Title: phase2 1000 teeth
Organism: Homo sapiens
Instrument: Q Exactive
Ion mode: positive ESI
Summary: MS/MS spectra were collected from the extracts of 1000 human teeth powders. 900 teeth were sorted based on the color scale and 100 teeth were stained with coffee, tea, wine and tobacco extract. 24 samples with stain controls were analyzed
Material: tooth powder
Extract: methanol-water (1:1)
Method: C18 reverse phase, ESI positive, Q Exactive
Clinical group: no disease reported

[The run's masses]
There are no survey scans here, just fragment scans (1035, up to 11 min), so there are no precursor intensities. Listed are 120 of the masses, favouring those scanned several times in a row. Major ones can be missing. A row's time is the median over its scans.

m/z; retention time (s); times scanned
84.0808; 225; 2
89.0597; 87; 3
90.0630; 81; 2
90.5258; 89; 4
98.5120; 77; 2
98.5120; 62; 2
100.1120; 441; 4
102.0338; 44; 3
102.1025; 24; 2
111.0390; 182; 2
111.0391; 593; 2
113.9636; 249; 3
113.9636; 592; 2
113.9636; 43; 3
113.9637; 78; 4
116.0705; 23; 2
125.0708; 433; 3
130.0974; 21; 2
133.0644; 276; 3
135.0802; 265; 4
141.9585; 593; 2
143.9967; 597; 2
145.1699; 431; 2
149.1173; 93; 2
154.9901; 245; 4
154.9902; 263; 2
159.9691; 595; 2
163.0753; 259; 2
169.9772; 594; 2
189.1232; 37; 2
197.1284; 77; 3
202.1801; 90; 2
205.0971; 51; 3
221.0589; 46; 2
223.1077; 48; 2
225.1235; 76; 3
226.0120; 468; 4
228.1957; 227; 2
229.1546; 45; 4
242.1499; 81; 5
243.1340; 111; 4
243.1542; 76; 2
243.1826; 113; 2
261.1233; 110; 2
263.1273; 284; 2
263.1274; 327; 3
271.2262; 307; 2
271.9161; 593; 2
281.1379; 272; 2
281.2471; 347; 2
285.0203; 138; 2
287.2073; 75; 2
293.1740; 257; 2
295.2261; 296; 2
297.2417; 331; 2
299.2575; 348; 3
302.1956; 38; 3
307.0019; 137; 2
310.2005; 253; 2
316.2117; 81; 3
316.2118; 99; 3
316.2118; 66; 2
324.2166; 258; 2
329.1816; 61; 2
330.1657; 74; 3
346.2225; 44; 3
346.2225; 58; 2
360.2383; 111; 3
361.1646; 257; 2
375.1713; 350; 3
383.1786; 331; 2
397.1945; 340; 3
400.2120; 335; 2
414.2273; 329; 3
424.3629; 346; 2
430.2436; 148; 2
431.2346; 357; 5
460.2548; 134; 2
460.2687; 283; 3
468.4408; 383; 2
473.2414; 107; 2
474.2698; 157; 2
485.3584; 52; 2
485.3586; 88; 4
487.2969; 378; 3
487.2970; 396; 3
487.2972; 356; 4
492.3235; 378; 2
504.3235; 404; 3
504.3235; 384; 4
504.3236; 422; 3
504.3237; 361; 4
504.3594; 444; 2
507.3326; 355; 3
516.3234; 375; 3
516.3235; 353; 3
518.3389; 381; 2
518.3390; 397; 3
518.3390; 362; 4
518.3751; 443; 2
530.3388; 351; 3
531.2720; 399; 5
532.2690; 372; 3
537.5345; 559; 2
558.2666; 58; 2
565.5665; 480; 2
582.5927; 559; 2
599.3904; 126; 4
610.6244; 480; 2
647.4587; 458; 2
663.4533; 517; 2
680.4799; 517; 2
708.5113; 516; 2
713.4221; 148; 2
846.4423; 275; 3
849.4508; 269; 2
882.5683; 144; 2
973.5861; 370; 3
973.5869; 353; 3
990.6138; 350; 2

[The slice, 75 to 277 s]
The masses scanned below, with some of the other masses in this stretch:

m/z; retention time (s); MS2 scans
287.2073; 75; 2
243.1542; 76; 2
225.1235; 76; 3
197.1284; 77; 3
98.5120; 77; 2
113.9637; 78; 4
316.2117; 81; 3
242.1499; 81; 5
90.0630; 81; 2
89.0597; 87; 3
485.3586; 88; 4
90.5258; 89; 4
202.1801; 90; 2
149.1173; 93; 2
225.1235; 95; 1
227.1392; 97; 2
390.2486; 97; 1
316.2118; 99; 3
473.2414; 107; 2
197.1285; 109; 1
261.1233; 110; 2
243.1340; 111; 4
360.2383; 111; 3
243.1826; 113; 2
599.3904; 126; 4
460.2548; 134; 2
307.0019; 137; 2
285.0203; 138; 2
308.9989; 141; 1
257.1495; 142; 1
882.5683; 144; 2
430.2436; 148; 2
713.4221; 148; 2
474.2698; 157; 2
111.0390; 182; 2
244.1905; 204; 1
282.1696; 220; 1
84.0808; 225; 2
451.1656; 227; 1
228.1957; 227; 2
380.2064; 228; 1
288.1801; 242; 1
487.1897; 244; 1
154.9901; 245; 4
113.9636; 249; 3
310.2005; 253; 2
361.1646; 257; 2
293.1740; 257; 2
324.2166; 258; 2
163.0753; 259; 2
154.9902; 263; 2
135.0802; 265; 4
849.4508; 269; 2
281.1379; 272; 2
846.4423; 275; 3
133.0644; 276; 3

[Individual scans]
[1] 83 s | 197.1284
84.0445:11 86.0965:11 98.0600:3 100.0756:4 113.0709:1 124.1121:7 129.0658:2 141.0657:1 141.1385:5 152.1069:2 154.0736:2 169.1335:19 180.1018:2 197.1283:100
The ion is C10H17N2O2+.
Peak assignments:
- 84.0445 C4H6NO+ loss of C6H11NO
- 86.0965 C5H12N+ loss of C5H5NO2
- 98.0600 C5H8NO+ loss of C5H9NO
- 100.0756 C5H10NO+ loss of C5H7NO
- 113.0709 C5H9N2O+ loss of C5H8O
- 124.1121 C8H14N+ loss of C2H3NO2
- 129.0658 C5H9N2O2+ loss of C5H8
- 141.0657 C6H9N2O2+ loss of C4H8
- 141.1385 C8H17N2+ loss of C2O2
- 152.1069 C9H14NO+ loss of CH3NO
- 169.1335 C9H17N2O+ loss of CO
- 180.1018 C10H14NO2+ loss of NH3
- 197.1283 C10H17N2O2+ precursor

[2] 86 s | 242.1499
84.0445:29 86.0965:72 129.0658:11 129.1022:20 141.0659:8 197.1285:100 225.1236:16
The ion is C11H20N3O3+. Class: Carboxylic acids and derivatives.
Peak assignments:
- 84.0445 C4H6NO+ loss of C7H14N2O2
- 86.0965 C5H12N+ loss of C6H8N2O3
- 129.0658 C5H9N2O2+ loss of C6H11NO
- 129.1022 C6H13N2O+ loss of C5H7NO2
- 141.0659 C6H9N2O2+ loss of C5H11NO
- 197.1285 C10H17N2O2+ loss of CH3NO
- 225.1236 C11H17N2O3+ loss of NH3

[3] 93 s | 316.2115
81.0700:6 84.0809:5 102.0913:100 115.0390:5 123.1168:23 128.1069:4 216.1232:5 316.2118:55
Ion C16H30NO5+, likely [M+H]+ of C16H29NO5; structure open. Class: Fatty Acyls.
Peak assignments:
- 81.0700 C6H9+
- 84.0809 C5H10N+
- 102.0913 C5H12NO+
- 115.0390 C5H7O3+
- 123.1168 C9H15+ loss of C7H15NO5
- 216.1232 C10H18NO4+ loss of C6H12O
- 316.2118 C16H30NO5+ precursor
Candidates for C16H29NO5 [M+H]+, with the chance of each:
- COC(=O)CCC(=O)OCCN1C(C)(C)CC(O)CC1(C)C, p=11%
- CC1(C)CC(OC(=O)CCCC(=O)O)CC(C)(C)N1CCO (in silico), p=3%
- COC(=O)CCC(=O)OC1CC(C)(C)N(CCO)C(C)(C)C1 (in silico), p=3%
- other, p=83%

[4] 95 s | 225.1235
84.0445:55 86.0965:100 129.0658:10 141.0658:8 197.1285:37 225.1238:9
The ion is C11H17N2O3+. Class: Carboxylic acids and derivatives.
Peak assignments:
- 84.0445 C4H6NO+ loss of C7H11NO2
- 86.0965 C5H12N+ loss of C6H5NO3
- 129.0658 C5H9N2O2+ loss of C6H8O
- 141.0658 C6H9N2O2+ loss of C5H8O
- 197.1285 C10H17N2O2+ loss of CO
- 225.1238 C11H17N2O3+ precursor
Candidates, with the chance of each:
- Pyroglutamylleucine, CC(C)CC(NC(=O)C1CCC(=O)N1)C(=O)O as [M+H-H2O]+, p=14%
- CC(C)CC1NC(=O)C(CCC(=O)O)NC1=O as [M+H-H2O]+, p=13%
- CC(C)CC1NC(=O)C2CC(=O)CN2C1=O as [M+H]+ (in silico), p=3%
- other, p=70%

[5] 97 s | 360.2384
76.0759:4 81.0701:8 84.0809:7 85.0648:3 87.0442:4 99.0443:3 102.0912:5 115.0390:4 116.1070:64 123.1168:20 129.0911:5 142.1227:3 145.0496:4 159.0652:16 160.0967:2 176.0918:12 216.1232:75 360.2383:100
Ion C18H34NO6+, likely [M+H]+ of C18H33NO6; structure open.
Peak assignments:
- 76.0759 C3H10NO+
- 81.0701 C6H9+
- 84.0809 C5H10N+
- 87.0442 C4H7O2+
- 99.0443 C5H7O2+
- 102.0912 C5H12NO+
- 115.0390 C5H7O3+
- 116.1070 C6H14NO+
- 123.1168 C9H15+
- 129.0911 C7H13O2+
- 145.0496 C6H9O4+
- 159.0652 C7H11O4+
- 176.0918 C7H14NO4+ loss of C11H20O2
- 216.1232 C10H18NO4+ loss of C8H16O2
- 360.2383 C18H34NO6+ precursor

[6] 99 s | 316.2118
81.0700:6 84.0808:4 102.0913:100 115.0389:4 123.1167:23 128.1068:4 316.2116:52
Ion C16H30NO5+, likely [M+H]+ of C16H29NO5; structure open. Class: Fatty Acyls.
Peak assignments:
- 81.0700 C6H9+
- 102.0913 C5H12NO+
- 115.0389 C5H7O3+
- 123.1167 C9H15+ loss of C7H15NO5
- 128.1068 C7H14NO+ loss of C9H16O4
- 316.2116 C16H30NO5+ precursor
Candidates for C16H29NO5 [M+H]+, with the chance of each:
- COC(=O)CCC(=O)OCCN1C(C)(C)CC(O)CC1(C)C, p=11%
- CC1(C)CC(OC(=O)CCCC(=O)O)CC(C)(C)N1CCO (in silico), p=3%
- COC(=O)CCC(=O)OC1CC(C)(C)N(CCO)C(C)(C)C1 (in silico), p=3%
- other, p=83%

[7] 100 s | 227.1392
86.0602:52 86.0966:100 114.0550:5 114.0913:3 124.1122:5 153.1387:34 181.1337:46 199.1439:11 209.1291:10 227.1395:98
Ion C11H19N2O3+, likely [M+H]+ of C11H18N2O3; structure open. Class: Carboxylic acids and derivatives.
Peak assignments:
- 86.0602 C4H8NO+ loss of C7H11NO2
- 86.0966 C5H12N+ loss of C6H7NO3
- 114.0550 C5H8NO2+ loss of C6H11NO
- 124.1122 C8H14N+ loss of C3H5NO3
- 153.1387 C9H17N2+ loss of C2H2O3
- 181.1337 C10H17N2O+ loss of CH2O2
- 199.1439 C10H19N2O2+ loss of CO
- 209.1291 C11H17N2O2+ loss of H2O
- 227.1395 C11H19N2O3+ precursor
Candidates for C11H18N2O3 [M+H]+, with the chance of each:
- CC(C)CC1NC(=O)C2C(O)CCN2C1=O, p=27%
- cyclo(L-Leu-L-4-Hyp), CC(C)CC1NC(=O)C2CC(O)CN2C1=O, p=12%
- cyclo(2-Hydroxy-Pro-Leu), CC(C)CC1NC(=O)C2(O)CCCN2C1=O, p=9%
- CCC(C)C1NC(=O)C2C(O)CCN2C1=O, p=6%
- CC(C)CC1N=C(O)C2CCC(O)N2C1=O, p=6%
- other, p=40%

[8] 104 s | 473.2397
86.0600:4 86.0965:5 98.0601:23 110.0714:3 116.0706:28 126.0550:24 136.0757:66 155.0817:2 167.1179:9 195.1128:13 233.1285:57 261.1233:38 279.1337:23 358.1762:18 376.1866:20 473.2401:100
Ion C24H33N4O6+, likely [M+H]+ of C24H32N4O6; structure open. Class: Polypeptides.
Peak assignments:
- 86.0600 C4H8NO+
- 86.0965 C5H12N+
- 98.0601 C5H8NO+
- 110.0714 C5H8N3+
- 116.0706 C5H10NO2+
- 126.0550 C6H8NO2+
- 136.0757 C8H10NO+
- 167.1179 C9H15N2O+
- 195.1128 C10H15N2O2+
- 233.1285 C13H17N2O2+
- 261.1233 C14H17N2O3+
- 279.1337 C14H19N2O4+ loss of C10H14N2O2
- 358.1762 C19H24N3O4+ loss of C5H9NO2
- 376.1866 C19H26N3O5+ loss of C5H7NO
- 473.2401 C24H33N4O6+ precursor
Candidates for C24H32N4O6 [M+H]+, with the chance of each:
- O=C(O)C1CCCN1C(=O)C(Cc1ccc(O)cc1)NC(=O)C1CCCN1C(=O)C1CCCN1 (in silico), p=23%
- other, p=77%

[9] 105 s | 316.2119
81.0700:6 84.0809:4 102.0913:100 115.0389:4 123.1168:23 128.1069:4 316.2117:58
Ion C16H30NO5+, likely [M+H]+ of C16H29NO5; structure open. Class: Fatty Acyls.
Peak assignments:
- 81.0700 C6H9+
- 84.0809 C5H10N+
- 102.0913 C5H12NO+
- 115.0389 C5H7O3+
- 123.1168 C9H15+ loss of C7H15NO5
- 316.2117 C16H30NO5+ precursor
Candidates for C16H29NO5 [M+H]+, with the chance of each:
- COC(=O)CCC(=O)OCCN1C(C)(C)CC(O)CC1(C)C, p=11%
- CC1(C)CC(OC(=O)CCCC(=O)O)CC(C)(C)N1CCO (in silico), p=3%
- COC(=O)CCC(=O)OC1CC(C)(C)N(CCO)C(C)(C)C1 (in silico), p=3%
- other, p=83%

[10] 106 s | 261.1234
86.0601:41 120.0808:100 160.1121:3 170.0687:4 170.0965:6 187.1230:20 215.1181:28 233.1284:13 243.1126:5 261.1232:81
C14H16N2O3, [M+H]+: cyclo(-L-Phe-D-6-Hyp) or an isomer (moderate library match). C1CCC2(O)C(=O)NC(Cc3ccccc3)C(=O)N12. (Organic acids and derivatives > Carboxylic acids and derivatives).
Peak assignments:
- 86.0601 C4H8NO+ loss of C10H9NO2
- 120.0808 C8H10N+ loss of C6H7NO3
- 160.1121 C11H14N+ loss of C3H3NO3
- 170.0965 C12H12N+ loss of C2H5NO3
- 187.1230 C12H15N2+ loss of C2H2O3
- 215.1181 C13H15N2O+ loss of CH2O2
- 261.1232 C14H17N2O3+ precursor

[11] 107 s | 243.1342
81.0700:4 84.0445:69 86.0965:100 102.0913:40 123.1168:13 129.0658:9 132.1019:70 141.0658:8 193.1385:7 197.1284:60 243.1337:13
The ion is C11H19N2O4+. Class: Carboxylic acids and derivatives.
Peak assignments:
- 81.0700 C6H9+ loss of C5H10N2O4
- 84.0445 C4H6NO+ loss of C7H13NO3
- 86.0965 C5H12N+ loss of C6H7NO4
- 102.0913 C5H12NO+ loss of C6H7NO3
- 123.1168 C9H15+ loss of C2H4N2O4
- 129.0658 C5H9N2O2+ loss of C6H10O2
- 132.1019 C6H14NO2+ loss of C5H5NO2
- 141.0658 C6H9N2O2+ loss of C5H10O2
- 197.1284 C10H17N2O2+ loss of CH2O2
- 243.1337 C11H19N2O4+ precursor
Candidates, with the chance of each:
- Pyroglutamylleucine, CC(C)CC(NC(=O)C1CCC(=O)N1)C(=O)O as [M+H]+, p=22%
- CC(C)CC1NC(=O)C(CCC(=O)O)NC1=O as [M+H]+, p=11%
- Glu-Leu, CC(C)CC(NC(=O)C(N)CCC(=O)O)C(=O)O as [M+H-H2O]+, p=6%
- PyroglutamylIsoleucine, CCC(C)C(NC(=O)C1CCC(=O)N1)C(=O)O as [M+H]+, p=4%
- other, p=57%

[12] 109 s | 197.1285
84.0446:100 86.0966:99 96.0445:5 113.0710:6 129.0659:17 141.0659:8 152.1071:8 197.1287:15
The ion is C10H17N2O2+. Class: Carboxylic acids and derivatives.
Peak assignments:
- 84.0446 C4H6NO+ loss of C6H11NO
- 86.0966 C5H12N+ loss of C5H5NO2
- 96.0445 C5H6NO+ loss of C5H11NO
- 113.0710 C5H9N2O+ loss of C5H8O
- 129.0659 C5H9N2O2+ loss of C5H8
- 141.0659 C6H9N2O2+ loss of C4H8
- 152.1071 C9H14NO+ loss of CH3NO
- 197.1287 C10H17N2O2+ precursor

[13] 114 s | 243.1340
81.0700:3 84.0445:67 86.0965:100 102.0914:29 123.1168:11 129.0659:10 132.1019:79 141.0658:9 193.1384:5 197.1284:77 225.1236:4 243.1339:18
The ion is C11H19N2O4+. Class: Carboxylic acids and derivatives.
Peak assignments:
- 84.0445 C4H6NO+ loss of C7H13NO3
- 86.0965 C5H12N+ loss of C6H7NO4
- 102.0914 C5H12NO+ loss of C6H7NO3
- 123.1168 C9H15+ loss of C2H4N2O4
- 129.0659 C5H9N2O2+ loss of C6H10O2
- 132.1019 C6H14NO2+ loss of C5H5NO2
- 141.0658 C6H9N2O2+ loss of C5H10O2
- 197.1284 C10H17N2O2+ loss of CH2O2
- 243.1339 C11H19N2O4+ precursor

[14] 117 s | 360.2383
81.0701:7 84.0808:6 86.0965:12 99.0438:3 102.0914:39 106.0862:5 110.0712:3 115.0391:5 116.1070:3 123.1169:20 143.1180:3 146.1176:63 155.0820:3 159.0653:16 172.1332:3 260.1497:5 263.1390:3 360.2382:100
Ion C18H34NO6+, likely [M+H]+ of C18H33NO6; structure open.
Peak assignments:
- 81.0701 C6H9+
- 84.0808 C5H10N+
- 86.0965 C5H12N+
- 99.0438 C5H7O2+
- 102.0914 C5H12NO+
- 106.0862 C4H12NO2+
- 115.0391 C5H7O3+
- 116.1070 C6H14NO+
- 123.1169 C9H15+
- 146.1176 C7H16NO2+
- 159.0653 C7H11O4+
- 172.1332 C9H18NO2+ loss of C9H16O4
- 260.1497 C12H22NO5+ loss of C6H12O
- 360.2382 C18H34NO6+ precursor
Candidates for C18H33NO6 [M+H]+, with the chance of each:
- COC(=O)CCC(=O)OC1CC(C)(C)N(OCC(C)(C)O)C(C)(C)C1, p=4%
- CC(C)(O)CON1C(C)(C)CC(OC(=O)CCCC(=O)O)CC1(C)C, p=3%
- CC1(C)CC(O)CC(C)(C)N1CCOCCOC(=O)CCCC(=O)O (in silico), p=3%
- other, p=90%

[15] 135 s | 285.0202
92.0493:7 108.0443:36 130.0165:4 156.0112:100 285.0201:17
C10H9ClN4O2S, seen as [M+H]+. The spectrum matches Sulfachloropyridazine, Nc1ccc(S(=O)(=O)Nc2ccc(Cl)nn2)cc1 (MSI level 2). No standard was run, so an isomer is possible. Compound class: Benzenoids / Benzene and substituted derivatives.
Peak assignments:
- 92.0493 C6H6N+ (*c1ccc(N)cc1)
- 108.0443 C6H6NO+ loss of C4H4ClN3OS
- 130.0165 C4H5ClN3+ (*Nc1ccc(Cl)nn1)
- 156.0112 C6H6NO2S+ (*S(=O)(=O)c1ccc(N)cc1)
- 285.0201 C10H10ClN4O2S+ precursor

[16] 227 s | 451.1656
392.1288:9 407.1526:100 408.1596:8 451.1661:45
Ranked ion formulas (unconfirmed): C28H23N2O4+, score 0.20.

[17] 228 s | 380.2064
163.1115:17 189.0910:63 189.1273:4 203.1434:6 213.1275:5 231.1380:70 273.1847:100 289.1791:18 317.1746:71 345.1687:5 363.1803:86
Ion C20H30NO6+, likely [M+NH4]+ of C20H26O6; structure open.
Peak assignments:
- 163.1115 C11H15O+
- 189.0910 C12H13O2+ loss of C8H17NO4
- 203.1434 C14H19O+ loss of C6H11NO5
- 213.1275 C15H17O+ loss of C5H13NO5
- 231.1380 C15H19O2+ loss of C5H11NO4
- 273.1847 C18H25O2+ loss of C2H5NO4
- 289.1791 C18H25O3+ loss of C2H5NO3
- 317.1746 C19H25O4+ loss of CH5NO2
- 345.1687 C20H25O5+ loss of H2O + NH3
- 363.1803 C20H27O6+ loss of NH3

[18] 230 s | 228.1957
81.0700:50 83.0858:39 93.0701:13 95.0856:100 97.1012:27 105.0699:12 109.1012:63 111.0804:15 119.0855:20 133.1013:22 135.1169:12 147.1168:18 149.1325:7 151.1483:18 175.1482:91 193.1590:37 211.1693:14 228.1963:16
The ion is C13H26NO2+. Class: Fatty Acyls.
Peak assignments:
- 81.0700 C6H9+ loss of C7H17NO2
- 83.0858 C6H11+ loss of C7H15NO2
- 93.0701 C7H9+
- 95.0856 C7H11+ loss of C6H15NO2
- 97.1012 C7H13+ loss of C6H13NO2
- 105.0699 C8H9+
- 109.1012 C8H13+ loss of C5H13NO2
- 111.0804 C7H11O+ loss of C6H15NO
- 119.0855 C9H11+
- 133.1013 C10H13+
- 135.1169 C10H15+
- 147.1168 C11H15+
- 149.1325 C11H17+
- 151.1483 C11H19+ loss of C2H7NO2
- 175.1482 C13H19+ loss of 2 H2O + NH3
- 193.1590 C13H21O+ loss of H2O + NH3
- 211.1693 C13H23O2+ loss of NH3
- 228.1963 C13H26NO2+ precursor

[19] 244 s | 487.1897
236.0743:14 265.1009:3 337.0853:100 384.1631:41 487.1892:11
Ranked ion formulas (unconfirmed): C25H31N2O6S+, score 0.67. If right, neutral C25H30N2O6S, [M+H]+. If C25H31N2O6S+: assigned ions: 384.1631 C22H26NO3S+, 337.0853 C15H17N2O5S+, 236.0743 C12H14NO2S+.

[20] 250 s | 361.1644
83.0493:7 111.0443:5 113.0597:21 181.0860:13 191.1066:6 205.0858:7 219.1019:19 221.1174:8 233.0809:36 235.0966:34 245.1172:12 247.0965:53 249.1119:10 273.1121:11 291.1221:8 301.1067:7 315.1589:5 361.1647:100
The ion is C20H25O6+.
Peak assignments:
- 83.0493 C5H7O+
- 111.0443 C6H7O2+
- 113.0597 C6H9O2+
- 181.0860 C10H13O3+ loss of C10H12O3
- 191.1066 C12H15O2+ loss of C8H10O4
- 205.0858 C12H13O3+ loss of C8H12O3
- 219.1019 C13H15O3+ loss of C7H10O3
- 221.1174 C13H17O3+ loss of C7H8O3
- 233.0809 C13H13O4+ loss of C7H12O2
- 235.0966 C13H15O4+ loss of C7H10O2
- 245.1172 C15H17O3+ loss of C5H8O3
- 247.0965 C14H15O4+ loss of C6H10O2
- 249.1119 C14H17O4+ loss of C6H8O2
- 273.1121 C16H17O4+ loss of C4H8O2
- 291.1221 C16H19O5+ loss of C4H6O
- 301.1067 C17H17O5+ loss of C3H8O
- 315.1589 C19H23O4+ loss of CH2O2
- 361.1647 C20H25O6+ precursor

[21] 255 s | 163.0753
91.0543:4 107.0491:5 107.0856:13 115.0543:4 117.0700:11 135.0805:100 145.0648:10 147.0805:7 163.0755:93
The ion is C10H11O2+.
Peak assignments:
- 91.0543 C7H7+ loss of C3H4O2
- 107.0491 C7H7O+ loss of C3H4O
- 107.0856 C8H11+ loss of C2O2
- 115.0543 C9H7+ loss of CH4O2
- 117.0700 C9H9+ loss of CH2O2
- 135.0805 C9H11O+ loss of CO
- 145.0648 C10H9O+ loss of H2O
- 163.0755 C10H11O2+ precursor

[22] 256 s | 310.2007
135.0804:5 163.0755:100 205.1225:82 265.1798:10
Tentative composition C17H28NO4+. Another ion of the same compound would help confirm this.
Peak assignments:
- 135.0804 C9H11O+ loss of C8H17NO3
- 163.0755 C10H11O2+ loss of C7H17NO2
- 205.1225 C13H17O2+ loss of C4H11NO2
- 265.1798 C16H25O3+ loss of CH3NO

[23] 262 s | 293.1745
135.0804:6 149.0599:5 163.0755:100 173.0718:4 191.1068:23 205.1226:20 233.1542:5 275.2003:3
The ion is C17H25O4+.
Peak assignments:
- 135.0804 C9H11O+ loss of C8H14O3
- 149.0599 C9H9O2+ loss of C8H16O2
- 163.0755 C10H11O2+ loss of C7H14O2
- 191.1068 C12H15O2+ loss of C5H10O2
- 205.1226 C13H17O2+ loss of C4H8O2
- 233.1542 C15H21O2+ loss of C2H4O2

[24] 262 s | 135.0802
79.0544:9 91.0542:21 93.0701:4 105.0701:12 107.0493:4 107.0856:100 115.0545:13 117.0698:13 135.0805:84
The ion is C9H11O+. Class: Benzene and substituted derivatives.
Peak assignments:
- 79.0544 C6H7+ loss of C3H4O
- 91.0542 C7H7+ loss of C2H4O
- 105.0701 C8H9+ loss of CH2O
- 107.0856 C8H11+ loss of CO
- 117.0698 C9H9+ loss of H2O
- 135.0805 C9H11O+ precursor

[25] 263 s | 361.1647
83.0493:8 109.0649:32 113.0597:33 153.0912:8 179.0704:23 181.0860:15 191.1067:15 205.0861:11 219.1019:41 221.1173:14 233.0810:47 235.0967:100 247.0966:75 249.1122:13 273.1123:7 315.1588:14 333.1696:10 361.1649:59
The ion is C20H25O6+.
Peak assignments:
- 83.0493 C5H7O+
- 109.0649 C7H9O+
- 113.0597 C6H9O2+
- 153.0912 C9H13O2+
- 179.0704 C10H11O3+ loss of C10H14O3
- 181.0860 C10H13O3+ loss of C10H12O3
- 191.1067 C12H15O2+ loss of C8H10O4
- 205.0861 C12H13O3+ loss of C8H12O3
- 219.1019 C13H15O3+ loss of C7H10O3
- 221.1173 C13H17O3+ loss of C7H8O3
- 233.0810 C13H13O4+ loss of C7H12O2
- 235.0967 C13H15O4+ loss of C7H10O2
- 247.0966 C14H15O4+ loss of C6H10O2
- 249.1122 C14H17O4+ loss of C6H8O2
- 273.1123 C16H17O4+ loss of C4H8O2
- 315.1588 C19H23O4+ loss of CH2O2
- 333.1696 C19H25O5+ loss of CO
- 361.1649 C20H25O6+ precursor

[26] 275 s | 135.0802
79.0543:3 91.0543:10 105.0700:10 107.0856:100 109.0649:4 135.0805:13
The ion is C9H11O+. Class: Benzene and substituted derivatives.
Peak assignments:
- 91.0543 C7H7+ loss of C2H4O
- 105.0700 C8H9+ loss of CH2O
- 107.0856 C8H11+ loss of CO
- 109.0649 C7H9O+ loss of C2H2
- 135.0805 C9H11O+ precursor

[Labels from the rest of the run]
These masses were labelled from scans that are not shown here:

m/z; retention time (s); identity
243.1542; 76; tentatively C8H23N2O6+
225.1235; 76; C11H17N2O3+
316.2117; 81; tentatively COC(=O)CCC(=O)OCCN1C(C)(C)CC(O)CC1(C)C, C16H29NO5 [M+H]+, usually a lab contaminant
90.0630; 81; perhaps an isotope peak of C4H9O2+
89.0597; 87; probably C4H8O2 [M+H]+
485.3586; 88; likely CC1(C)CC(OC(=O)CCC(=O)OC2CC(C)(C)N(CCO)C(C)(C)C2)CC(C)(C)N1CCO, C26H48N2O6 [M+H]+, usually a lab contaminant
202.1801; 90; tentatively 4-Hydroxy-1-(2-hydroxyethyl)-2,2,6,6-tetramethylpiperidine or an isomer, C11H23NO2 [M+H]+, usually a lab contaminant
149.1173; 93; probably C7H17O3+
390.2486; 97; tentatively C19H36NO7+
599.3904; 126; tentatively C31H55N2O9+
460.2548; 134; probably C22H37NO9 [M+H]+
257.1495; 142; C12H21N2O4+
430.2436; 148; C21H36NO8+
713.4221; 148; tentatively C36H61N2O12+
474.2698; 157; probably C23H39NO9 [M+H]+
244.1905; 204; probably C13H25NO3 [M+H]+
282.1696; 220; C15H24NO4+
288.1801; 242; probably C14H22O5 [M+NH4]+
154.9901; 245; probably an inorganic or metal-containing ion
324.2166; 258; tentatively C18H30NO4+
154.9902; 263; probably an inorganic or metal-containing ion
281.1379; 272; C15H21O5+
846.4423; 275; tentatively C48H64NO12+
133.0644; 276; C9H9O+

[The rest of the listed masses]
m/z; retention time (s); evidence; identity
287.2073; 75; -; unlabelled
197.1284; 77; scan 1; C10H17N2O2+
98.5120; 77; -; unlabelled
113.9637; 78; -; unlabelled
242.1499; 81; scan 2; C11H20N3O3+
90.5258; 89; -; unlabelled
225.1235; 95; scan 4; C11H17N2O3+
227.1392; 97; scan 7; probably C11H18N2O3 [M+H]+
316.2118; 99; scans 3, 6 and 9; probably C16H29NO5 [M+H]+
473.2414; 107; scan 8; probably C24H32N4O6 [M+H]+
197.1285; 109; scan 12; C10H17N2O2+
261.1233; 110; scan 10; tentatively cyclo(-L-Phe-D-6-Hyp) or an isomer, C14H16N2O3 [M+H]+
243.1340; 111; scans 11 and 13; C11H19N2O4+
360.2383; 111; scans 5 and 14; probably C18H33NO6 [M+H]+
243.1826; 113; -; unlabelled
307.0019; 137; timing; probably [M+Na]+ of the molecule that gives 285.0203 (putatively Sulfachloropyridazine), often an added standard
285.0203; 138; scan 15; putatively Sulfachloropyridazine, C10H9ClN4O2S [M+H]+, often an added standard
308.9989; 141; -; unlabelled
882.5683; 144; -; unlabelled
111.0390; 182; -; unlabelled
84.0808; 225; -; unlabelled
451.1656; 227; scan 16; unlabelled
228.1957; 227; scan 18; C13H26NO2+
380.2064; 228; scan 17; probably C20H26O6 [M+NH4]+
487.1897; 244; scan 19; unlabelled
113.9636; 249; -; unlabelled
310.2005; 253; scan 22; tentatively C17H28NO4+
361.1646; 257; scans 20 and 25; C20H25O6+
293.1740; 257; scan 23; C17H25O4+
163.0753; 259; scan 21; C10H11O2+
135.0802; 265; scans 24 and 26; C9H11O+
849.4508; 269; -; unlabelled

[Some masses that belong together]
- At 138 s, 2 masses probably come from one molecule, putatively Sulfachloropyridazine (C10H9ClN4O2S), often an added standard: 285.0203 [M+H]+ and 307.0019 [M+Na]+.